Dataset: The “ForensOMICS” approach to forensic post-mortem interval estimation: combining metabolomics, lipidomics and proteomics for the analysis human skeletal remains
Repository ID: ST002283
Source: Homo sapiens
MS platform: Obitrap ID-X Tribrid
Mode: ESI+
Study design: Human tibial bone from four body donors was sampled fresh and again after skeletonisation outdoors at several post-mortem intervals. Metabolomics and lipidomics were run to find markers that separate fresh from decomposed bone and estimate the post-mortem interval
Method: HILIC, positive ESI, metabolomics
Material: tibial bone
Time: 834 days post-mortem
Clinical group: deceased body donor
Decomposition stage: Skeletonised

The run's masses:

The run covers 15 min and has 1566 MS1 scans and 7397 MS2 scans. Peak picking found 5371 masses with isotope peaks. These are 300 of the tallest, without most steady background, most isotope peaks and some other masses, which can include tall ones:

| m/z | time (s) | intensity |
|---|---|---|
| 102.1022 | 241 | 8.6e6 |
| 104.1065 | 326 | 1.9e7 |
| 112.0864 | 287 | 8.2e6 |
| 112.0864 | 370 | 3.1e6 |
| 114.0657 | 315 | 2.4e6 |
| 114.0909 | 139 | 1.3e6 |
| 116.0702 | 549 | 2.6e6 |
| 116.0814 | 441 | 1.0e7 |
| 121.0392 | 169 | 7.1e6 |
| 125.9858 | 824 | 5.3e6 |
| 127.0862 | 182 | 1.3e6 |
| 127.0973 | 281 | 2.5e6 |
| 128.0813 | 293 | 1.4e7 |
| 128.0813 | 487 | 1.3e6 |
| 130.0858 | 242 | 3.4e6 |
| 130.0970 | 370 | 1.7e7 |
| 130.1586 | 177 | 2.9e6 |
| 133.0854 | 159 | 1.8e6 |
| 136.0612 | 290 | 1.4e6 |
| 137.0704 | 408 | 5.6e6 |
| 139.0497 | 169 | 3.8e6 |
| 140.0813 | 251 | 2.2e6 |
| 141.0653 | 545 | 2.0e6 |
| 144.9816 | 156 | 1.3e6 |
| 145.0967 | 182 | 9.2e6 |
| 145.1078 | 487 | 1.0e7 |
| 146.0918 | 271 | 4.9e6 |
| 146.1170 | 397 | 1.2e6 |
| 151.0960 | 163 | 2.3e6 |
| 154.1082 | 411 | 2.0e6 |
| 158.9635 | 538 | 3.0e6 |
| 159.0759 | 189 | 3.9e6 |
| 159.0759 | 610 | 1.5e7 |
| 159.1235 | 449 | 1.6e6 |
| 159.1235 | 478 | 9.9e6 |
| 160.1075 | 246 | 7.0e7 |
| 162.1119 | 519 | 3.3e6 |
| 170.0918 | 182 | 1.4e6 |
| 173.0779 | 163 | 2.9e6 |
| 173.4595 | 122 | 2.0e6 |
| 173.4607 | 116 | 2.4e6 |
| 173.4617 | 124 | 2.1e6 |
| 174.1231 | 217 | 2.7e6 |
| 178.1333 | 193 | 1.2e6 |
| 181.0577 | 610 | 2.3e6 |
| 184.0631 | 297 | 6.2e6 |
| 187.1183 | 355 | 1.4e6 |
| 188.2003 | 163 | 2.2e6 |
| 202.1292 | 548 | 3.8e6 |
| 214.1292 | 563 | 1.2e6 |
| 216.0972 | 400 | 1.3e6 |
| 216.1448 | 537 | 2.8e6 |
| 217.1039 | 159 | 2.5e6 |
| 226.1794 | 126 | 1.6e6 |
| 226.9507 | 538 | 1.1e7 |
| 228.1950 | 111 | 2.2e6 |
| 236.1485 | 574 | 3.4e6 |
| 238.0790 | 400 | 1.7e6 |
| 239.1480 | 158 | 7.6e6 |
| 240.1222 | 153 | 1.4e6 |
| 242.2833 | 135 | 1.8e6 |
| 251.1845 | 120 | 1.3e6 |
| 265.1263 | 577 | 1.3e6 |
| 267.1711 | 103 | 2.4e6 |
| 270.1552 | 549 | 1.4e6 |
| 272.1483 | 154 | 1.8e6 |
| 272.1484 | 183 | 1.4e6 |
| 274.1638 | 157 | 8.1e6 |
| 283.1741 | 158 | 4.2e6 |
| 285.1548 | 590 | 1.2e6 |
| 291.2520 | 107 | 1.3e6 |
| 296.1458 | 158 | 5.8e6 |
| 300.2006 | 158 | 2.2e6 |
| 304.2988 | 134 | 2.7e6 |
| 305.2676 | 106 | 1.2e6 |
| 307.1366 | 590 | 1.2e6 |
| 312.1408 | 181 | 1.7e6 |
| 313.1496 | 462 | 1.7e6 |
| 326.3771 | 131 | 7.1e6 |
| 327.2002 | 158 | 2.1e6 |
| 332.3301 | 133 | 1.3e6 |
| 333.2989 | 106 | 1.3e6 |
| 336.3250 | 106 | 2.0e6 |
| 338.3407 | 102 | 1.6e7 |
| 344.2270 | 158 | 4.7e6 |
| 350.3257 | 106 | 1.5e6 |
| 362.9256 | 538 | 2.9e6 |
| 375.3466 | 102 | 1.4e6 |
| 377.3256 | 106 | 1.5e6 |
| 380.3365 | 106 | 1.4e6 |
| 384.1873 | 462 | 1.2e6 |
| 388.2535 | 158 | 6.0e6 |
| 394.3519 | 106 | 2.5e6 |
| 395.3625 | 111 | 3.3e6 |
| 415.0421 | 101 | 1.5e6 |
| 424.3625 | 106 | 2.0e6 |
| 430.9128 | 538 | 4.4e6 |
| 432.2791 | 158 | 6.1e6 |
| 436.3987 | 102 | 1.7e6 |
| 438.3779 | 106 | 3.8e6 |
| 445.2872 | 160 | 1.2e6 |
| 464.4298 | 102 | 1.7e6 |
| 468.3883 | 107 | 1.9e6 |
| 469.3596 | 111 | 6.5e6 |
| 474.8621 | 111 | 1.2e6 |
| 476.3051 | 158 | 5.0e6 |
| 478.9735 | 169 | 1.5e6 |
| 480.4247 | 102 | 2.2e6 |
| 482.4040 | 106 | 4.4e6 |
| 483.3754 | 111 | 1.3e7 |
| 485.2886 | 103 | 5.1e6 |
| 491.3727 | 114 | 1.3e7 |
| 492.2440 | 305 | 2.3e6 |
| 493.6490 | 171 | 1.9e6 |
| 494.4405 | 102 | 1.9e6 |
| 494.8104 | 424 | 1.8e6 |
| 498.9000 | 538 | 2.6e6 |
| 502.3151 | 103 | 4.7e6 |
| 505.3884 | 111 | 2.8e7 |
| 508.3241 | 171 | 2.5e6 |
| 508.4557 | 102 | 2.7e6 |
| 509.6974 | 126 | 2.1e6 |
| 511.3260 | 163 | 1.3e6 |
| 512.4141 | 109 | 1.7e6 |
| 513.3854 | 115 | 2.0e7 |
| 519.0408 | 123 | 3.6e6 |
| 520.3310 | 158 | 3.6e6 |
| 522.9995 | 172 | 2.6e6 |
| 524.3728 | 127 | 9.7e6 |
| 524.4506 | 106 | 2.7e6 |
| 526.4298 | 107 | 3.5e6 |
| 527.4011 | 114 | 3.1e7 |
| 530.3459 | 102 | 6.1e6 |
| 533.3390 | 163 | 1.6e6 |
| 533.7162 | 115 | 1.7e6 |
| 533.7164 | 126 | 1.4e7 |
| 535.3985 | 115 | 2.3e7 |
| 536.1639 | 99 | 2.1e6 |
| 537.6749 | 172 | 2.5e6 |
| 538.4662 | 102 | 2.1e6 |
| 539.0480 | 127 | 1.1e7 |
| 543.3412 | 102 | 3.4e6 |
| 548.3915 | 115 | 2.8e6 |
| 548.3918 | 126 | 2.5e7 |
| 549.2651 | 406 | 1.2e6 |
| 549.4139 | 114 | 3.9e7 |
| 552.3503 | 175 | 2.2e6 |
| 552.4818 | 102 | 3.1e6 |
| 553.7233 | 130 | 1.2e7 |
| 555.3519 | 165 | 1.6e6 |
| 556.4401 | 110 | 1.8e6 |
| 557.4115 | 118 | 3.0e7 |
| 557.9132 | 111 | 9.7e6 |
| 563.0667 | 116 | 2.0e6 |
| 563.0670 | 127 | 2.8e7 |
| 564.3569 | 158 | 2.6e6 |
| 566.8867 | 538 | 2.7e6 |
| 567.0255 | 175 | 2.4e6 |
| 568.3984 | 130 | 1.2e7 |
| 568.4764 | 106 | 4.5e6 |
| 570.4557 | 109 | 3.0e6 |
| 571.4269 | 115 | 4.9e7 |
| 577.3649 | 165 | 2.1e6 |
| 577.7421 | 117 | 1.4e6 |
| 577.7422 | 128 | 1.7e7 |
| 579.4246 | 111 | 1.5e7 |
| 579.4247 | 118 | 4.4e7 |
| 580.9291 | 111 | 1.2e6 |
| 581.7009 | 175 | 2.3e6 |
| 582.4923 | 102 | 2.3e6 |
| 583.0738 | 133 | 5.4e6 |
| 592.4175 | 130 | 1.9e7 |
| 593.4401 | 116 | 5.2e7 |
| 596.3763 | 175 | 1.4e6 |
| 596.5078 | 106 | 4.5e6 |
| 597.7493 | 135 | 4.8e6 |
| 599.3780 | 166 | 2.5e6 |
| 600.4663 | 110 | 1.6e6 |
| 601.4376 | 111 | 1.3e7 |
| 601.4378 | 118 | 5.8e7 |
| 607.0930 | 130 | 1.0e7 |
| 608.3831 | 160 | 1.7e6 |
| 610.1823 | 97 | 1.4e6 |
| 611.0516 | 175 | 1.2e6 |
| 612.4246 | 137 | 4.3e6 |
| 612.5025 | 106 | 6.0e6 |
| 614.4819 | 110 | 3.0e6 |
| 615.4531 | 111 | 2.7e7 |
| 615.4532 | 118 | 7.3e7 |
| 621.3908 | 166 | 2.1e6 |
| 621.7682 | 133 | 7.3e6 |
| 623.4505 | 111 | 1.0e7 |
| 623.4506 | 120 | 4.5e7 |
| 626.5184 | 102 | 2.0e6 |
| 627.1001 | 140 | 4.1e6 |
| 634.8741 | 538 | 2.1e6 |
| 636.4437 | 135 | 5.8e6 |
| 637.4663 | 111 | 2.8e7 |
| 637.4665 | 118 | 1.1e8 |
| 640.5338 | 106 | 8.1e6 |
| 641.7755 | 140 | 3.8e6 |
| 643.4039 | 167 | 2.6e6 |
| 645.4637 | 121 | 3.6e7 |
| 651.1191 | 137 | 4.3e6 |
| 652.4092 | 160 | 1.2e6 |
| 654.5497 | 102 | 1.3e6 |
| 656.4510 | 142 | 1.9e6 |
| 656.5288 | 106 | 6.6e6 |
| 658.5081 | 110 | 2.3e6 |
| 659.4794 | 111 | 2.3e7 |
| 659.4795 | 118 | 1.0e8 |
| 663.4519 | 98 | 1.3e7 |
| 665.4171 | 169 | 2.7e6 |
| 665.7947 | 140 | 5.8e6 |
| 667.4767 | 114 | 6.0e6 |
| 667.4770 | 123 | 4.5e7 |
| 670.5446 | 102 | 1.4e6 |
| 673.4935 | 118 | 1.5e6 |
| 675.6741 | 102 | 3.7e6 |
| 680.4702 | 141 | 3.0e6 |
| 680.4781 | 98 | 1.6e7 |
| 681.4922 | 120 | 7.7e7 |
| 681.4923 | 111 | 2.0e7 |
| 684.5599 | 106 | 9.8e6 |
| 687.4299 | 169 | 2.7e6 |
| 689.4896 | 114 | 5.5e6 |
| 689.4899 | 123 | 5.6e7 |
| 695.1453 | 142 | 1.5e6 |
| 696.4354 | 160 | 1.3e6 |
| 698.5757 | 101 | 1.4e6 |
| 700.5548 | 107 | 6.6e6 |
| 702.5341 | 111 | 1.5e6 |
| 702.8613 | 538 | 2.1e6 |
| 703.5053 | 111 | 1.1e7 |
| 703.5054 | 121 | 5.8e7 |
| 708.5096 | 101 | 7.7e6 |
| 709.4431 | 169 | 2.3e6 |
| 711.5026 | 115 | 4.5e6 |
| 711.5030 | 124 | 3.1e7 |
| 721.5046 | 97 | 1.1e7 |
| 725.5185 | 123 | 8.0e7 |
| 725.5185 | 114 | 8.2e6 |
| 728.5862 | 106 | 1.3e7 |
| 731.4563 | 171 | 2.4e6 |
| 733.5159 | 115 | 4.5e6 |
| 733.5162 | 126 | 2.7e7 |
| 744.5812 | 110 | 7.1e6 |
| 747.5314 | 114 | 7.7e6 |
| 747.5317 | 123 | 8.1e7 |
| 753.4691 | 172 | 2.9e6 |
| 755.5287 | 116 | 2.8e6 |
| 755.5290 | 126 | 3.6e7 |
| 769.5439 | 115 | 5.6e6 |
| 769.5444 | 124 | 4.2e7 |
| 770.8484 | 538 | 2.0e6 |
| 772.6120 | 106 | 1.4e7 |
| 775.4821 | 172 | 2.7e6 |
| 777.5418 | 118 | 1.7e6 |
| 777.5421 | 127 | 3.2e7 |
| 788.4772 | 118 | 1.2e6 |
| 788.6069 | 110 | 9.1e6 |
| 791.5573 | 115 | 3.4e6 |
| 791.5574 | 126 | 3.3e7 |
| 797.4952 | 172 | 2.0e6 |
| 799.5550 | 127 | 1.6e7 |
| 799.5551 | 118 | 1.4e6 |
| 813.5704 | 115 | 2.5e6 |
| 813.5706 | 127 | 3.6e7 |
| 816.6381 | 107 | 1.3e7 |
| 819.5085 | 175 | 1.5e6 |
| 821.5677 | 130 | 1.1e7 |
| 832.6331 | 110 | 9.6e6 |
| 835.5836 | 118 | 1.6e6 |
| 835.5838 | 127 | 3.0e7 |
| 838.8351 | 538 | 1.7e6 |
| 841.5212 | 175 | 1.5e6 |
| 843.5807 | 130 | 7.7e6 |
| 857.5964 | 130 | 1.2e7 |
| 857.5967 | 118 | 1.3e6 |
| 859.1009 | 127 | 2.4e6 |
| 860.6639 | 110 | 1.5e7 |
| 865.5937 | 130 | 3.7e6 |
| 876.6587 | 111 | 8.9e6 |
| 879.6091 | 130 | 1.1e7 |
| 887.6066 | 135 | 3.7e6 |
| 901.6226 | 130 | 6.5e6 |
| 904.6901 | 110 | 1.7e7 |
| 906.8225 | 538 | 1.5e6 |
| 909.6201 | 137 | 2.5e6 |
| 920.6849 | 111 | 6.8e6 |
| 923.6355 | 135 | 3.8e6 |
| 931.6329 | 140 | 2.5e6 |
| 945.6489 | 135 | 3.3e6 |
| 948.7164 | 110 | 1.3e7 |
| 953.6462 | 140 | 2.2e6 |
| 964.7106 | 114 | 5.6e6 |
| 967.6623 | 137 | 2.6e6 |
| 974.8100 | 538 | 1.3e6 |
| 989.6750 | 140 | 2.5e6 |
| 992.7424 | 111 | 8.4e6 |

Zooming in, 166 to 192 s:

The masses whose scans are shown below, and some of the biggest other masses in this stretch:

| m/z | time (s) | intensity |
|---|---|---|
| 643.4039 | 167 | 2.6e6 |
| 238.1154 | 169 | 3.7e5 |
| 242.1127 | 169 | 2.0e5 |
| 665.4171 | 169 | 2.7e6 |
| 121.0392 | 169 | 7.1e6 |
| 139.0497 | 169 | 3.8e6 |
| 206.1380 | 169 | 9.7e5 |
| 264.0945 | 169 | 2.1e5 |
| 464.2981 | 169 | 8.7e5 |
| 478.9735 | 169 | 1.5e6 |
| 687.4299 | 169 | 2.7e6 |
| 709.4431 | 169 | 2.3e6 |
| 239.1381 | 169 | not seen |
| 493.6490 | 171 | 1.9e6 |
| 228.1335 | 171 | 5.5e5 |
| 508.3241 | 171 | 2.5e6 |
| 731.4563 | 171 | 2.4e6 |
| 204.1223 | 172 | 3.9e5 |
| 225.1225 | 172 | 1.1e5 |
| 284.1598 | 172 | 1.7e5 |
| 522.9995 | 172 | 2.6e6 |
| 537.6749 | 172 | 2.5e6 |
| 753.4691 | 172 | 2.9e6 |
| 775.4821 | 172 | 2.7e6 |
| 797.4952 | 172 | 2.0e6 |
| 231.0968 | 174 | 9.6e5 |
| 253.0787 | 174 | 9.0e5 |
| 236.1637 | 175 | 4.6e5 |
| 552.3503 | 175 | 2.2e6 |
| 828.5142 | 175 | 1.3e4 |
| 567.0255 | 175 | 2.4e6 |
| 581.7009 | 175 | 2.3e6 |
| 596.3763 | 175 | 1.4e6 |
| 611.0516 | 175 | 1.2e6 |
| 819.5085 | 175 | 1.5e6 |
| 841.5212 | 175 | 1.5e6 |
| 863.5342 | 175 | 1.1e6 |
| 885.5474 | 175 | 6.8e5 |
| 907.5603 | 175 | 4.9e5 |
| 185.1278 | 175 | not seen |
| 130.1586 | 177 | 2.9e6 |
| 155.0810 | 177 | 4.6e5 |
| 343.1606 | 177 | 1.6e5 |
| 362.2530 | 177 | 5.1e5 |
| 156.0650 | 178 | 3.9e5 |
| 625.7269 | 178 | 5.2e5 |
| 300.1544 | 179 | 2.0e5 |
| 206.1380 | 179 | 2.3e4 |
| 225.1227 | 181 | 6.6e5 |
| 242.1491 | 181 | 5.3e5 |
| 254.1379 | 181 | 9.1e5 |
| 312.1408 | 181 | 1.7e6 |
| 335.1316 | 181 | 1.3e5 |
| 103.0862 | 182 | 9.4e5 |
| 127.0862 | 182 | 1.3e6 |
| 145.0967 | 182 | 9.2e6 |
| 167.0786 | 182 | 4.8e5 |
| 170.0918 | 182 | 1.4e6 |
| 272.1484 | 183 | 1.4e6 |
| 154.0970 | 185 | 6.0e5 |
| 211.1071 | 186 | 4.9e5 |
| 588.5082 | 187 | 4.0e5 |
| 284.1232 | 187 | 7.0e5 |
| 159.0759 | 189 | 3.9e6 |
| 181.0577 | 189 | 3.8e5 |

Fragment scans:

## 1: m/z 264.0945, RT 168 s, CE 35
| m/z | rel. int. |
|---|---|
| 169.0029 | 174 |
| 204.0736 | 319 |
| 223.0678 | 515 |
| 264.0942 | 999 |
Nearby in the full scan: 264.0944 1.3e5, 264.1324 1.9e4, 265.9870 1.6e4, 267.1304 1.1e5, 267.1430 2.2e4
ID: Likely formula C10H15N3O4 ([M+Na]+, ion C10H15N3NaO4+). Confidence 0.76.
Peaks: 204.0736 = C8H11N3NaO2+; 223.0678 = C8H12N2NaO4+; 264.0942 = precursor

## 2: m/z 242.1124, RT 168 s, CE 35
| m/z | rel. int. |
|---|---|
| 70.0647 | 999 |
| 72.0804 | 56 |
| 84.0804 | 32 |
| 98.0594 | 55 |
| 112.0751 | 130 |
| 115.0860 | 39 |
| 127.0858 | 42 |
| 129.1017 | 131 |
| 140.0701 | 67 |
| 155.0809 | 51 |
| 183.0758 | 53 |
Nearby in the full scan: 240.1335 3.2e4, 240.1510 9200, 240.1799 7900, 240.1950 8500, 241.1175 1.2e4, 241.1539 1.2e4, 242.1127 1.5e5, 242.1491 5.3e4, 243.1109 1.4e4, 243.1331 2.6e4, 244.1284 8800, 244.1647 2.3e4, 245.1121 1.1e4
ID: Likely formula C10H15N3O4 ([M+H]+, ion C10H16N3O4+). Confidence 0.73. Class: Carboxylic acids and derivatives.
Peaks: 70.0647 = C4H8N+; 72.0804 = C4H10N+; 98.0594 = C5H8NO+; 112.0751 = C6H10NO+; 127.0858 = C6H11N2O+; 129.1017 = C6H13N2O+; 140.0701 = C7H10NO2+; 155.0809 = C7H11N2O2+; 183.0758 = C8H11N2O3+

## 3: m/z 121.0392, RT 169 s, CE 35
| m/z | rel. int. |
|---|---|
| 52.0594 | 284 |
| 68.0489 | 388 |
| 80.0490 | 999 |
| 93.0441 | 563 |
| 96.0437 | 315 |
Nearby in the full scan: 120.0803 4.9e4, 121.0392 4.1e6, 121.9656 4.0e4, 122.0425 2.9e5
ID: Best ion formula, uncertain: C6H5N2O+. Much of the strong signal is not assigned to this ion.

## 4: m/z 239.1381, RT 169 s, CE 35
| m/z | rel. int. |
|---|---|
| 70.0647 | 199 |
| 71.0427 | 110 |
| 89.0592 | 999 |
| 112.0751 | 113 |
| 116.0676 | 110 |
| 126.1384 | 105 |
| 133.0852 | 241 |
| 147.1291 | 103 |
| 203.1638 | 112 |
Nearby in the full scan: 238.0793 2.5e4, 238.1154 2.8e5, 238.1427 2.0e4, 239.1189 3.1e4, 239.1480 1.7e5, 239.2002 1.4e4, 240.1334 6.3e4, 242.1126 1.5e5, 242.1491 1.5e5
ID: Best ion formula, uncertain: C12H19N2O3+. Confidence 0.68.
Peaks: 70.0647 = C4H8N+; 112.0751 = C6H10NO+

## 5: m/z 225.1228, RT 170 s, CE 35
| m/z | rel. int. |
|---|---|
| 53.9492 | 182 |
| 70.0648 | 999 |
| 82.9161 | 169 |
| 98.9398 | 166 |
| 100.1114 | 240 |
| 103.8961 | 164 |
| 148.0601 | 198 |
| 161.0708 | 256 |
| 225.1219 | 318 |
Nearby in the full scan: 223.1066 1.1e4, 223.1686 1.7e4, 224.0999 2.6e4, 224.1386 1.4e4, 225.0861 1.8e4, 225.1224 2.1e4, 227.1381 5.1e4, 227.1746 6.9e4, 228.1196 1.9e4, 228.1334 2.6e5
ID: Best ion formula, uncertain: C11H17N2O3+. Confidence 0.73.
Peaks: 70.0648 = C4H8N+; 100.1114 = C6H14N+; 161.0708 = C9H9N2O+; 225.1219 = precursor

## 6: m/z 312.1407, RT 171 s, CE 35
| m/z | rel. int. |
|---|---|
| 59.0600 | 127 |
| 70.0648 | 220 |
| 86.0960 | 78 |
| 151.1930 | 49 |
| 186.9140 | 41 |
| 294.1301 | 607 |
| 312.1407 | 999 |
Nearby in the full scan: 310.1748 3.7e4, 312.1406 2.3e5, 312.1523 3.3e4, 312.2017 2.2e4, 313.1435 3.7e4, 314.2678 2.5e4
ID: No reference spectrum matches. Tentative formulas, best first: C13H23NNaO6+ 0.64; C19H22NOS+ 0.35. If right, neutral C13H23NO6, [M+Na]+. Under C13H23NNaO6+: fragments: 294.1301 C13H21NNaO5+, 86.0960 C5H12N+, 70.0648 C4H8N+. Precursor loses H2O to 294.1301.

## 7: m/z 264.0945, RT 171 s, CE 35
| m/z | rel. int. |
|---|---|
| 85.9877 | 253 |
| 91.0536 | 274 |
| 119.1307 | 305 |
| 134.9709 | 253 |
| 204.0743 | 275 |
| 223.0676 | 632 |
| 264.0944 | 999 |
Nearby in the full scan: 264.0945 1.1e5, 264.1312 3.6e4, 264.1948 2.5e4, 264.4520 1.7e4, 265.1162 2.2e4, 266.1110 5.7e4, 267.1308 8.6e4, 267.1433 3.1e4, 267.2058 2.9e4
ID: Best ion formula, uncertain: C10H15N3NaO4+. Confidence 0.51.
Peaks: 85.9877 = C2NO3+; 91.0536 = C7H7+; 223.0676 = C8H12N2NaO4+; 264.0944 = precursor

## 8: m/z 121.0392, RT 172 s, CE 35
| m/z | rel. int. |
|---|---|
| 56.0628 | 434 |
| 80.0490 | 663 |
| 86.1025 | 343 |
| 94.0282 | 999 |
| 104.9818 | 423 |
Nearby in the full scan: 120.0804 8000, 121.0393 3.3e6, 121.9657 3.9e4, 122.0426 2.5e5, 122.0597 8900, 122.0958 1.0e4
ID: Likely formula C6H4N2O ([M+H]+, ion C6H5N2O+). Much of the strong signal is not assigned to this ion.

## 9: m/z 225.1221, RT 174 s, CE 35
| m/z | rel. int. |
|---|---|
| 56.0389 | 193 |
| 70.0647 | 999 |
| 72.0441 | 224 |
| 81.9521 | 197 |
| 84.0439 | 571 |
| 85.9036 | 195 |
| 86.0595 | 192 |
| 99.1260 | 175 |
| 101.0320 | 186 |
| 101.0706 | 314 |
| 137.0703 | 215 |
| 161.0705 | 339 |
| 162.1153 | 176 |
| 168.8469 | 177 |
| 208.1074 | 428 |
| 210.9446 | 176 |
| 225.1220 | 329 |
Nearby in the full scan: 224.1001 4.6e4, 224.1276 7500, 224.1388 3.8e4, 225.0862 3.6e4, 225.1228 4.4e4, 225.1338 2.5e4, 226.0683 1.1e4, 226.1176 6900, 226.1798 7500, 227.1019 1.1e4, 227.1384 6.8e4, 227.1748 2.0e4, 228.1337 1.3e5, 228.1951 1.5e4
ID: The ion is C11H17N2O3+. This scan alone may not settle the call. Confidence 0.97. The spectrum may be mixed.
Peaks: 70.0647 = C4H8N+; 72.0441 = C3H6NO+; 84.0439 = C4H6NO+; 86.0595 = C4H8NO+; 101.0706 = C4H9N2O+; 137.0703 = C7H9N2O+; 161.0705 = C9H9N2O+; 162.1153 = C10H14N2+•; 225.1220 = precursor

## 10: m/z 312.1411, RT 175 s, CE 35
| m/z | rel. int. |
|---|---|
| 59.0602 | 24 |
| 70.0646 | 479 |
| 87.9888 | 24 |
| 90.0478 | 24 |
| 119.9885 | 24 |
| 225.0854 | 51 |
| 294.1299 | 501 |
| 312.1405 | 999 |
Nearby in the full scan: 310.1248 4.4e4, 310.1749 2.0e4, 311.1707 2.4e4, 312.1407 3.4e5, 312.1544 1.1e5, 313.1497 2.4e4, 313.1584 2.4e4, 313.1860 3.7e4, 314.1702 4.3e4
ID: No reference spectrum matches. Tentative formulas, best first: C19H22NOS+ 0.18; C13H23NNaO6+ 0.08. Precursor loses H2O to 294.1299.

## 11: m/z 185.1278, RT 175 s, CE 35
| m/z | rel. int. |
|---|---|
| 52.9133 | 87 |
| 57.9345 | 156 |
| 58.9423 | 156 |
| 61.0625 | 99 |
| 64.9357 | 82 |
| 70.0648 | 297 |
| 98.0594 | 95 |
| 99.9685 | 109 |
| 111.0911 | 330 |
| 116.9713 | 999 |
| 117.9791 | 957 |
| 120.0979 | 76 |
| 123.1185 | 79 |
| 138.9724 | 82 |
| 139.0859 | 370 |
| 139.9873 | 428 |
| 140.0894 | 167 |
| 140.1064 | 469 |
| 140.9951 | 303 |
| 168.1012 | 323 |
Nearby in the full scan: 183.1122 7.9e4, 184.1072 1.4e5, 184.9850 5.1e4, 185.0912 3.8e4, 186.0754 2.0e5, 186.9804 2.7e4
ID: Best ion formula, uncertain: C9H17N2O2+. Much of the strong signal is not assigned to this ion.

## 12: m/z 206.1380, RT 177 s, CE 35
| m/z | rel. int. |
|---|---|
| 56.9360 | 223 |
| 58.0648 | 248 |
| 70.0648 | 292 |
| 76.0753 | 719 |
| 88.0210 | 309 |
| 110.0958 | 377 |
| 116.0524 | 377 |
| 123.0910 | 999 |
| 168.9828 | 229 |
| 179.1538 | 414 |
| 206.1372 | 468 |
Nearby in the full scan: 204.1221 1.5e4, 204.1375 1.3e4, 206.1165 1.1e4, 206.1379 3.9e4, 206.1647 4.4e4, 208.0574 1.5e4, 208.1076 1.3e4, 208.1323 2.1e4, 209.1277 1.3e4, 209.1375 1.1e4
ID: The ion is C9H20NO4+. Much of the strong signal is not assigned to this ion. The spectrum may be mixed.

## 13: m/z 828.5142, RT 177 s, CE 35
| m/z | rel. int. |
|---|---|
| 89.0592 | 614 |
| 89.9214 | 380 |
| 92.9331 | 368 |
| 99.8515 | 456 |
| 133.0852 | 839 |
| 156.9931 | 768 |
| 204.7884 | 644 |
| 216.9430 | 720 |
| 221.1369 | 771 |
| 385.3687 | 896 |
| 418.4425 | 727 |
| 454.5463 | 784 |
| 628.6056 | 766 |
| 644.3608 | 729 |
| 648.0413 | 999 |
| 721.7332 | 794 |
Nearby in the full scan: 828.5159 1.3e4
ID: Best ion formula, uncertain: C36H78NO19+. This scan alone may not settle the call. Much of the strong signal is not assigned to this ion.

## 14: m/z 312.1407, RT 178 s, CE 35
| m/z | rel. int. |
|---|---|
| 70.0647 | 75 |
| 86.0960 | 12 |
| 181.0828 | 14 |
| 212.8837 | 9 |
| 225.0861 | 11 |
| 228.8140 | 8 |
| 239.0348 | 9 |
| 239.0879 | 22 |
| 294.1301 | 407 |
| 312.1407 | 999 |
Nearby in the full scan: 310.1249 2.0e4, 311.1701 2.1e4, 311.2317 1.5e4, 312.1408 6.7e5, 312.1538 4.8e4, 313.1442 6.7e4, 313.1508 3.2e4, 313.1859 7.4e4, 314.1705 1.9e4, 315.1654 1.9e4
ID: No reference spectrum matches. Tentative formulas, best first: C13H23NNaO6+ 0.73; C19H22NOS+ 0.27. If right, neutral C13H23NO6, [M+Na]+. Under C13H23NNaO6+: peaks explained: 294.1301 C13H21NNaO5+, 239.0879 C10H16NaO5+, 70.0647 C4H8N+. Precursor loses H2O to 294.1301.

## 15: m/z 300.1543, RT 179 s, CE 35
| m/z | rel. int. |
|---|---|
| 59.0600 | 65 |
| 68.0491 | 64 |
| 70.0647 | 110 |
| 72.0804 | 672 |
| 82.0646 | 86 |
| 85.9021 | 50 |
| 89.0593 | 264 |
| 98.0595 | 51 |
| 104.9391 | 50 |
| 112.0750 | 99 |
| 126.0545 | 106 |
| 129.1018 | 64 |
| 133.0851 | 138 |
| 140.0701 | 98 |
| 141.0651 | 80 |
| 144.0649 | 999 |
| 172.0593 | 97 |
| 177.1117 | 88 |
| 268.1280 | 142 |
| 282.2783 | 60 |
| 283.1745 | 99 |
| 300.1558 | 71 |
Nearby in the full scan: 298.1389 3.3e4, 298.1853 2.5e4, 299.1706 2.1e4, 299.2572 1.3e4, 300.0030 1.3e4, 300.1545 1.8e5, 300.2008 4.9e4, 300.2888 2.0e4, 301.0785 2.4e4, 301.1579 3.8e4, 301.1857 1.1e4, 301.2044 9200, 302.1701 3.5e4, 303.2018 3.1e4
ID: Likely formula C13H21N3O5 ([M+H]+, ion C13H22N3O5+). Confidence 0.75.
Peaks: 59.0600 = C2H7N2+; 68.0491 = C4H6N+; 70.0647 = C4H8N+; 72.0804 = C4H10N+; 82.0646 = C5H8N+; 89.0593 = C4H9O2+; 98.0595 = C5H8NO+; 112.0750 = C6H10NO+; 126.0545 = C6H8NO2+; 129.1018 = C6H13N2O+; 133.0851 = C6H13O3+; 140.0701 = C7H10NO2+; 141.0651 = C6H9N2O2+; 144.0649 = C6H10NO3+; 172.0593 = C7H10NO4+; 177.1117 = C8H17O4+; 268.1280 = C12H18N3O4+; 300.1558 = precursor

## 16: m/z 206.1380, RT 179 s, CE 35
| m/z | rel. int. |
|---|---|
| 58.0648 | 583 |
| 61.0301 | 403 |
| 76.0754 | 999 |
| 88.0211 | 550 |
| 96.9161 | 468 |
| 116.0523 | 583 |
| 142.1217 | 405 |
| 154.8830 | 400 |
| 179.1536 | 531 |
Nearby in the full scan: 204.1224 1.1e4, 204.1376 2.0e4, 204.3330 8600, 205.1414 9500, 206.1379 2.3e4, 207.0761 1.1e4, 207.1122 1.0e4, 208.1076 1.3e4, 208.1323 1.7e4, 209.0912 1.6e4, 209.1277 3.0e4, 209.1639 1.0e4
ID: Tentatively Dexpanthenol, CC(C)(CO)C(O)C(=O)NCCCO (C9H19NO4, [M+H]+). Much of the strong signal is not assigned to this ion.

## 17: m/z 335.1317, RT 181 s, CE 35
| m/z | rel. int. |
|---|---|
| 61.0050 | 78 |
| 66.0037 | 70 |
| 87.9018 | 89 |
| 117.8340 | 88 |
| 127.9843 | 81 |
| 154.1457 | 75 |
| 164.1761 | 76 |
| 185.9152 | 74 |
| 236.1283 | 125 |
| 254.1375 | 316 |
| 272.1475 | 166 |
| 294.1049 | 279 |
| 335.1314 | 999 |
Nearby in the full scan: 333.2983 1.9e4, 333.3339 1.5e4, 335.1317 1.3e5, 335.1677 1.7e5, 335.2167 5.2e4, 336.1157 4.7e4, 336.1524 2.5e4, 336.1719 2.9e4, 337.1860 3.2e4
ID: Likely formula C13H20N4O5 ([M+Na]+, ion C13H20N4NaO5+). This ion alone may not settle the call. Confidence 0.76. The spectrum may be mixed.
Peaks: 127.9843 = C3N2O4+•; 294.1049 = C11H17N3NaO5+; 335.1314 = precursor

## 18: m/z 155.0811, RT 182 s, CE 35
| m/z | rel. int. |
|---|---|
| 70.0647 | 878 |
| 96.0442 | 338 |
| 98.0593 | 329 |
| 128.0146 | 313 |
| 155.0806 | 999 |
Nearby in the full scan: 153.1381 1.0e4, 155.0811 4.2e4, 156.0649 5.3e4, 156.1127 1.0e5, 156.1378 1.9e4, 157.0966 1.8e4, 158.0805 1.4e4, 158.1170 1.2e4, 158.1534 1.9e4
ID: Likely formula C7H10N2O2 ([M+H]+, ion C7H11N2O2+). Confidence 0.85.
Peaks: 70.0647 = C4H8N+; 96.0442 = C5H6NO+; 98.0593 = C5H8NO+; 155.0806 = precursor
Structure candidates for C7H10N2O2 [M+H]+, most likely first: Cyclo-prolylglycine, O=C1NCC(=O)N2CCCC12: 0.24; 1,3-Dimethylthymine, Cc1cn(C)c(=O)n(C)c1=O: 0.16; not listed: 0.60

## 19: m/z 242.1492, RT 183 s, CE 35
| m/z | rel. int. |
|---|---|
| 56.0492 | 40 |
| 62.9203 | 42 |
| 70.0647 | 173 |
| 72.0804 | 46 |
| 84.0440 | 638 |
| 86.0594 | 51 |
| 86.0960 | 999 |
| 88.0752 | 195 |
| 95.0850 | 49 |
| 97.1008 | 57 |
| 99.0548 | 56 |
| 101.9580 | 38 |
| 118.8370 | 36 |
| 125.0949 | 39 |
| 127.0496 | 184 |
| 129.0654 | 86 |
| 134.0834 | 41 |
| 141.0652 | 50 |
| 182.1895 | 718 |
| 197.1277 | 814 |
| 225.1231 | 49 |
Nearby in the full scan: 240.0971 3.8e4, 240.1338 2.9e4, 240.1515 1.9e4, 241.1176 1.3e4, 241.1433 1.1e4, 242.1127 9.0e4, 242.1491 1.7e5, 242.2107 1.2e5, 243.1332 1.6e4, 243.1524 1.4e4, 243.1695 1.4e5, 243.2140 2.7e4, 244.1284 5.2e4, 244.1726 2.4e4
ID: Best ion formula, uncertain: C11H20N3O3+. Confidence 0.58. The spectrum may be mixed.
Peaks: 70.0647 = C4H8N+; 72.0804 = C4H10N+; 84.0440 = C4H6NO+; 86.0594 = C4H8NO+; 86.0960 = C5H12N+; 88.0752 = C4H10NO+; 95.0850 = C7H11+; 97.1008 = C7H13+; 99.0548 = C4H7N2O+; 127.0496 = C5H7N2O2+; 129.0654 = C5H9N2O2+; 141.0652 = C6H9N2O2+; 197.1277 = C10H17N2O2+; 225.1231 = C11H17N2O3+
Structure candidates for C11H19N3O3 [M+H]+, most likely first: CC(C)CC1NC(=O)C(CCC(N)=O)NC1=O: 0.35; not listed: 0.65

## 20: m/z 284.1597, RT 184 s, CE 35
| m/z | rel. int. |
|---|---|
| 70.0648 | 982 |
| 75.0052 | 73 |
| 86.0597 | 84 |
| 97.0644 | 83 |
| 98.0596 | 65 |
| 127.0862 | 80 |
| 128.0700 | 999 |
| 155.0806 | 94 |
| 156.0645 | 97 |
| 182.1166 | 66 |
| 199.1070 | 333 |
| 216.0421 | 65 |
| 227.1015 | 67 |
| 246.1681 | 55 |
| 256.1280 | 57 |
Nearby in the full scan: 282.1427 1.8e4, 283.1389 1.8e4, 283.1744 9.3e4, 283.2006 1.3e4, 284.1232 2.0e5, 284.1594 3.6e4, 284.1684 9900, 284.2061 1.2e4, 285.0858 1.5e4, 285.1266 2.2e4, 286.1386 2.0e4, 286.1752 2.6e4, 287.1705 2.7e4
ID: Best ion formula, uncertain: C13H22N3O4+. Confidence 0.80. The spectrum may be mixed.
Peaks: 70.0648 = C4H8N+; 86.0597 = C4H8NO+; 97.0644 = C6H9O+; 98.0596 = C5H8NO+; 127.0862 = C6H11N2O+; 128.0700 = C6H10NO2+; 155.0806 = C7H11N2O2+; 156.0645 = C7H10NO3+; 182.1166 = C10H16NO2+; 199.1070 = C9H15N2O3+; 227.1015 = C10H15N2O4+; 256.1280 = C11H18N3O4+

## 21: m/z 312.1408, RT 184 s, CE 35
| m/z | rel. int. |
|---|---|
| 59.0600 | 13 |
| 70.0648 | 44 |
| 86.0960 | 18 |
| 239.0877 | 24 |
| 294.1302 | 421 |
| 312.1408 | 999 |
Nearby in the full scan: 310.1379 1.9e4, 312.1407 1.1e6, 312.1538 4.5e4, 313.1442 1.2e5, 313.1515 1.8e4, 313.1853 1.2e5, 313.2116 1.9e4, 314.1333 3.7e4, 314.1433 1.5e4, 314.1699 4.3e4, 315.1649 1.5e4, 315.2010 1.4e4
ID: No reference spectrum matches. Tentative formulas, best first: C13H23NNaO6+ 0.68; C19H22NOS+ 0.32. If right, neutral C13H23NO6, [M+Na]+. Under C13H23NNaO6+: assigned product ions: 294.1302 C13H21NNaO5+, 239.0877 C10H16NaO5+, 86.0960 C5H12N+, 70.0648 C4H8N+. Precursor loses H2O to 294.1302.

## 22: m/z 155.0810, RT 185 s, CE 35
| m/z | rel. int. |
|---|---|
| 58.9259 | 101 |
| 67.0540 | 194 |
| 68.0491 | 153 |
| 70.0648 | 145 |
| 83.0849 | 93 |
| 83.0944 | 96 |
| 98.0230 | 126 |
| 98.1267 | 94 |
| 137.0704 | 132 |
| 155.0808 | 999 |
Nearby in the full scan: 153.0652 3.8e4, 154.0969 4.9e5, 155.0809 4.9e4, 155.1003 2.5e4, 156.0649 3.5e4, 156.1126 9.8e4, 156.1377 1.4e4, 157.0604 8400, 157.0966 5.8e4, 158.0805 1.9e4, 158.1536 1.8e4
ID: The ion is C7H11N2O2+. Confidence 1.00.
Peaks: 67.0540 = C5H7+; 68.0491 = C4H6N+; 70.0648 = C4H8N+; 83.0849 = C6H11+; 98.0230 = C4H4NO2+; 137.0704 = C7H9N2O+; 155.0808 = precursor

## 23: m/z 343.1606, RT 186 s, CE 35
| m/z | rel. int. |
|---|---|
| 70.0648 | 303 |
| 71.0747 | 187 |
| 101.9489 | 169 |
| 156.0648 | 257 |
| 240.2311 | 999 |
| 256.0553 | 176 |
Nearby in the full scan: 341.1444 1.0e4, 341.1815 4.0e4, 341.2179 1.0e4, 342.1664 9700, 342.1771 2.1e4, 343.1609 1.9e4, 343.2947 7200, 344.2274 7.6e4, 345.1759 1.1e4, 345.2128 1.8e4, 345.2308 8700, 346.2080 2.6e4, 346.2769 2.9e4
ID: Best ion formula, uncertain: C14H23N4O6+. This scan alone may not settle the call. Much of the strong signal is not assigned to this ion.

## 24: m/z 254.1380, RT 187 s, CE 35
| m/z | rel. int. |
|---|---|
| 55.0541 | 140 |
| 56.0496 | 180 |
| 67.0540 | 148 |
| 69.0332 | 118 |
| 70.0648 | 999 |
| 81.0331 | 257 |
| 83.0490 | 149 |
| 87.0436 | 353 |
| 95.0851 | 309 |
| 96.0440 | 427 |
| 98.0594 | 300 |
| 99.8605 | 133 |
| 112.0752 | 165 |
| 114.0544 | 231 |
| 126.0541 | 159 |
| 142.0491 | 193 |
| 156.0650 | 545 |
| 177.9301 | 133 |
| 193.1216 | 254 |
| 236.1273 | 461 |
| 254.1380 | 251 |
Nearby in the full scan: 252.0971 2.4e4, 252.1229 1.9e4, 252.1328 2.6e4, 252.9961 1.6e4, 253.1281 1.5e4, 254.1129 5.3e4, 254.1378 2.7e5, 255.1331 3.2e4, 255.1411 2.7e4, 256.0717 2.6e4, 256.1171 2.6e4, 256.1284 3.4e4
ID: The ion is C13H20NO4+. Confidence 0.99.
Peaks: 55.0541 = C4H7+; 56.0496 = C3H6N+; 67.0540 = C5H7+; 69.0332 = C4H5O+; 70.0648 = C4H8N+; 81.0331 = C5H5O+; 83.0490 = C5H7O+; 87.0436 = C4H7O2+; 95.0851 = C7H11+; 96.0440 = C5H6NO+; 98.0594 = C5H8NO+; 112.0752 = C6H10NO+; 114.0544 = C5H8NO2+; 126.0541 = C6H8NO2+; 142.0491 = C6H8NO3+; 156.0650 = C7H10NO3+; 193.1216 = C12H17O2+; 236.1273 = C13H18NO3+; 254.1380 = precursor

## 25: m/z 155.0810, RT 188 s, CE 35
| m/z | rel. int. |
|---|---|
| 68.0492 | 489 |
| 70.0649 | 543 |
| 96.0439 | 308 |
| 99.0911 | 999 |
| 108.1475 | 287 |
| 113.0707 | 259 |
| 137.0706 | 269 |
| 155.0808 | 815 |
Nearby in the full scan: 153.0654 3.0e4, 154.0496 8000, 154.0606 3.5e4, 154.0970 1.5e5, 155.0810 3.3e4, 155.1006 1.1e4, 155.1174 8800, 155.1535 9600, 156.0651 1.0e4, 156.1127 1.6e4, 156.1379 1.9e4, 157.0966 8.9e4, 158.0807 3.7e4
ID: Tentatively Cyclo-prolylglycine, O=C1NCC(=O)N2CCCC12 or a related isomer (C7H10N2O2, [M+H]+). Confidence 0.53.
Peaks: 68.0492 = C4H6N+; 70.0649 = C4H8N+; 96.0439 = C5H6NO+; 99.0911 = C5H11N2+; 113.0707 = C5H9N2O+; 137.0706 = C7H9N2O+; 155.0808 = precursor

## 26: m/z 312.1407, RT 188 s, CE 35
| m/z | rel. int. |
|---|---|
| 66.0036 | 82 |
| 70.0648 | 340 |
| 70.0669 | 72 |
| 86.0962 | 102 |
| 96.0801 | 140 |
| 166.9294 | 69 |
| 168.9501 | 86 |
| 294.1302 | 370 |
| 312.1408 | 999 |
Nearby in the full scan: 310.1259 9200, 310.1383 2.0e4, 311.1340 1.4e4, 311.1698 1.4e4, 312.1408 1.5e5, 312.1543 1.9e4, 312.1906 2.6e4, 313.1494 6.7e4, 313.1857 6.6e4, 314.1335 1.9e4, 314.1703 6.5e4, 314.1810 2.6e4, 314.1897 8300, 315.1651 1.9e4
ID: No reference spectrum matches. Tentative formulas, best first: C13H23NNaO6+ 0.59; C19H22NOS+ 0.41. If right, neutral C13H23NO6, [M+Na]+. Under C13H23NNaO6+: peaks explained: 294.1302 C13H21NNaO5+, 96.0801 C6H10N+, 86.0962 C5H12N+, 70.0648 C4H8N+. Precursor loses H2O to 294.1302.

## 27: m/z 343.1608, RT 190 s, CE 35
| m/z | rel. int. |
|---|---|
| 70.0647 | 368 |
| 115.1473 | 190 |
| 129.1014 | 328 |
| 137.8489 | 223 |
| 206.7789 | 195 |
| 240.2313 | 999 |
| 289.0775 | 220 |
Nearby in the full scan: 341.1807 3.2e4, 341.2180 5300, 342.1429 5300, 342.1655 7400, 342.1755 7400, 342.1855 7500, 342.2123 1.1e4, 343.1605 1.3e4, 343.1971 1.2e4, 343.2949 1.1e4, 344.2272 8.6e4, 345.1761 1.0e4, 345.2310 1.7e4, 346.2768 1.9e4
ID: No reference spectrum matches. No formula scored well. The spectrum may be mixed.

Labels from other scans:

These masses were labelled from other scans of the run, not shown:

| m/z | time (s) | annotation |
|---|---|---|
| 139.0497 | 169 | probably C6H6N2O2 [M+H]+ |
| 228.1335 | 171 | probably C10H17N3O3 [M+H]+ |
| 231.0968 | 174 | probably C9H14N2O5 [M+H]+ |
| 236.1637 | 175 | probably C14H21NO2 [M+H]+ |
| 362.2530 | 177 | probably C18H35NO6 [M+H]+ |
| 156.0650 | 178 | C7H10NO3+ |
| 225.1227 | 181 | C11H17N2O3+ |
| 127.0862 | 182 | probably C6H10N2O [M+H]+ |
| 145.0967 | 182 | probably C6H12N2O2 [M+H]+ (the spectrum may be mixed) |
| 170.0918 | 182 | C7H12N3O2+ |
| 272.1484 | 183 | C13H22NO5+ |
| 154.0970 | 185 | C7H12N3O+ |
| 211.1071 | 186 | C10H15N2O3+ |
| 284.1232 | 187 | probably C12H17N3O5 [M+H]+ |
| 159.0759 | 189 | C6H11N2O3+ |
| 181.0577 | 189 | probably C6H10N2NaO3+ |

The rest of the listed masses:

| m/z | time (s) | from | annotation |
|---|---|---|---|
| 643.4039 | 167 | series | probably a PEG-type polymer or detergent, one of a series 44.026 Da apart in neutral mass |
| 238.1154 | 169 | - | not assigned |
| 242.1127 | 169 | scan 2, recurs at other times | probably C10H15N3O4 [M+H]+ (perhaps background, or a peak's tail) |
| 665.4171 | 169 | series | probably a PEG-type polymer or detergent, one of a series 44.026 Da apart in neutral mass |
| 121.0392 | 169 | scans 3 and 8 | probably C6H4N2O [M+H]+ (the spectrum may be mixed) |
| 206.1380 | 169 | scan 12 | probably C9H20NO4+ (the spectrum may be mixed) |
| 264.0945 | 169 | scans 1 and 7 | probably C10H15N3O4 [M+Na]+ |
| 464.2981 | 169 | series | probably a PEG-type polymer or detergent, one of a series 44.026 Da apart in neutral mass |
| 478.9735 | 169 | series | probably a PEG-type polymer or detergent, one of a series 44.026 Da apart in neutral mass |
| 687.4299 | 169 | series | probably a PEG-type polymer or detergent, one of a series 44.026 Da apart in neutral mass |
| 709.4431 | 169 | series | probably a PEG-type polymer or detergent, one of a series 44.026 Da apart in neutral mass |
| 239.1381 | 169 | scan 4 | tentatively C12H19N2O3+ (not in the survey scan, so doubtful) |
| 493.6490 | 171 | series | probably a PEG-type polymer or detergent, one of a series 44.026 Da apart in neutral mass |
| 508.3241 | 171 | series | probably a PEG-type polymer or detergent, one of a series 44.026 Da apart in neutral mass |
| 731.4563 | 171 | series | probably a PEG-type polymer or detergent, one of a series 44.026 Da apart in neutral mass |
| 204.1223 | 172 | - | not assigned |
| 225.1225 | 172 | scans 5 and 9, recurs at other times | tentatively C11H17N2O3+ (perhaps background, or a peak's tail) |
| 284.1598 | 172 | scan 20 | tentatively C13H22N3O4+ (the spectrum may be mixed) |
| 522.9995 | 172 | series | probably a PEG-type polymer or detergent, one of a series 44.026 Da apart in neutral mass |
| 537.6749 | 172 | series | probably a PEG-type polymer or detergent, one of a series 44.026 Da apart in neutral mass |
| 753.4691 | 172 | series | probably a PEG-type polymer or detergent, one of a series 44.026 Da apart in neutral mass |
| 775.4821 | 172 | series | probably a PEG-type polymer or detergent, one of a series 44.026 Da apart in neutral mass |
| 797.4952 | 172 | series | probably a PEG-type polymer or detergent, one of a series 44.026 Da apart in neutral mass |
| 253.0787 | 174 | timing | probably [M+Na]+ of the molecule that gives 231.0968 (C9H14N2O5) |
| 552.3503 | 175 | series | probably a PEG-type polymer or detergent, one of a series 44.026 Da apart in neutral mass |
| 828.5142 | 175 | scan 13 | tentatively C36H78NO19+ (the spectrum may be mixed) |
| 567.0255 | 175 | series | probably a PEG-type polymer or detergent, one of a series 44.026 Da apart in neutral mass |
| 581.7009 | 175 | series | probably a PEG-type polymer or detergent, one of a series 44.026 Da apart in neutral mass |
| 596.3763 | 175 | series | probably a PEG-type polymer or detergent, one of a series 44.026 Da apart in neutral mass |
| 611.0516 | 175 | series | probably a PEG-type polymer or detergent, one of a series 44.026 Da apart in neutral mass |
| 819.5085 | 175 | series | probably a PEG-type polymer or detergent, one of a series 44.026 Da apart in neutral mass |
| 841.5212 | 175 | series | probably a PEG-type polymer or detergent, one of a series 44.026 Da apart in neutral mass |
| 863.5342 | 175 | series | probably a PEG-type polymer or detergent, one of a series 44.026 Da apart in neutral mass |
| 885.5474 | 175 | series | probably a PEG-type polymer or detergent, one of a series 44.026 Da apart in neutral mass |
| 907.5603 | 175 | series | probably a PEG-type polymer or detergent, one of a series 44.026 Da apart in neutral mass |
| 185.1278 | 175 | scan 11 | tentatively C9H17N2O2+ (the spectrum may be mixed) (not in the survey scan, so doubtful) |
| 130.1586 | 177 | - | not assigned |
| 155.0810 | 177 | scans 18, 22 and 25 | tentatively Cyclo-prolylglycine or an isomer, C7H10N2O2 [M+H]+ |
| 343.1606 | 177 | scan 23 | tentatively C14H23N4O6+ (the spectrum may be mixed) |
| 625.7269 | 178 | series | probably a PEG-type polymer or detergent, one of a series 44.026 Da apart in neutral mass |
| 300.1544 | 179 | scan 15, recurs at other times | probably C13H21N3O5 [M+H]+ (perhaps background, or a peak's tail) |
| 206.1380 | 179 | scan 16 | tentatively Dexpanthenol, C9H19NO4 [M+H]+ (the spectrum may be mixed) |
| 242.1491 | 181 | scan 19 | tentatively C11H20N3O3+ (the spectrum may be mixed) |
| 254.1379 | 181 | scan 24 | C13H20NO4+ |
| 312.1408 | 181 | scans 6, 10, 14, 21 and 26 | not assigned |
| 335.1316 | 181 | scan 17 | probably C13H20N4O5 [M+Na]+ (the spectrum may be mixed) |
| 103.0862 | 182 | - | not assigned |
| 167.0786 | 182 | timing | probably [M+Na]+ of the molecule that gives 145.0967 (C6H12N2O2) |
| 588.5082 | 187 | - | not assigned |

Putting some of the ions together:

- At 174 s, 2 masses probably come from one molecule, C9H14N2O5: 231.0968 [M+H]+ and 253.0787 [M+Na]+.
- At 182 s, 2 masses probably come from one molecule, C6H12N2O2: 145.0967 [M+H]+ and 167.0786 [M+Na]+.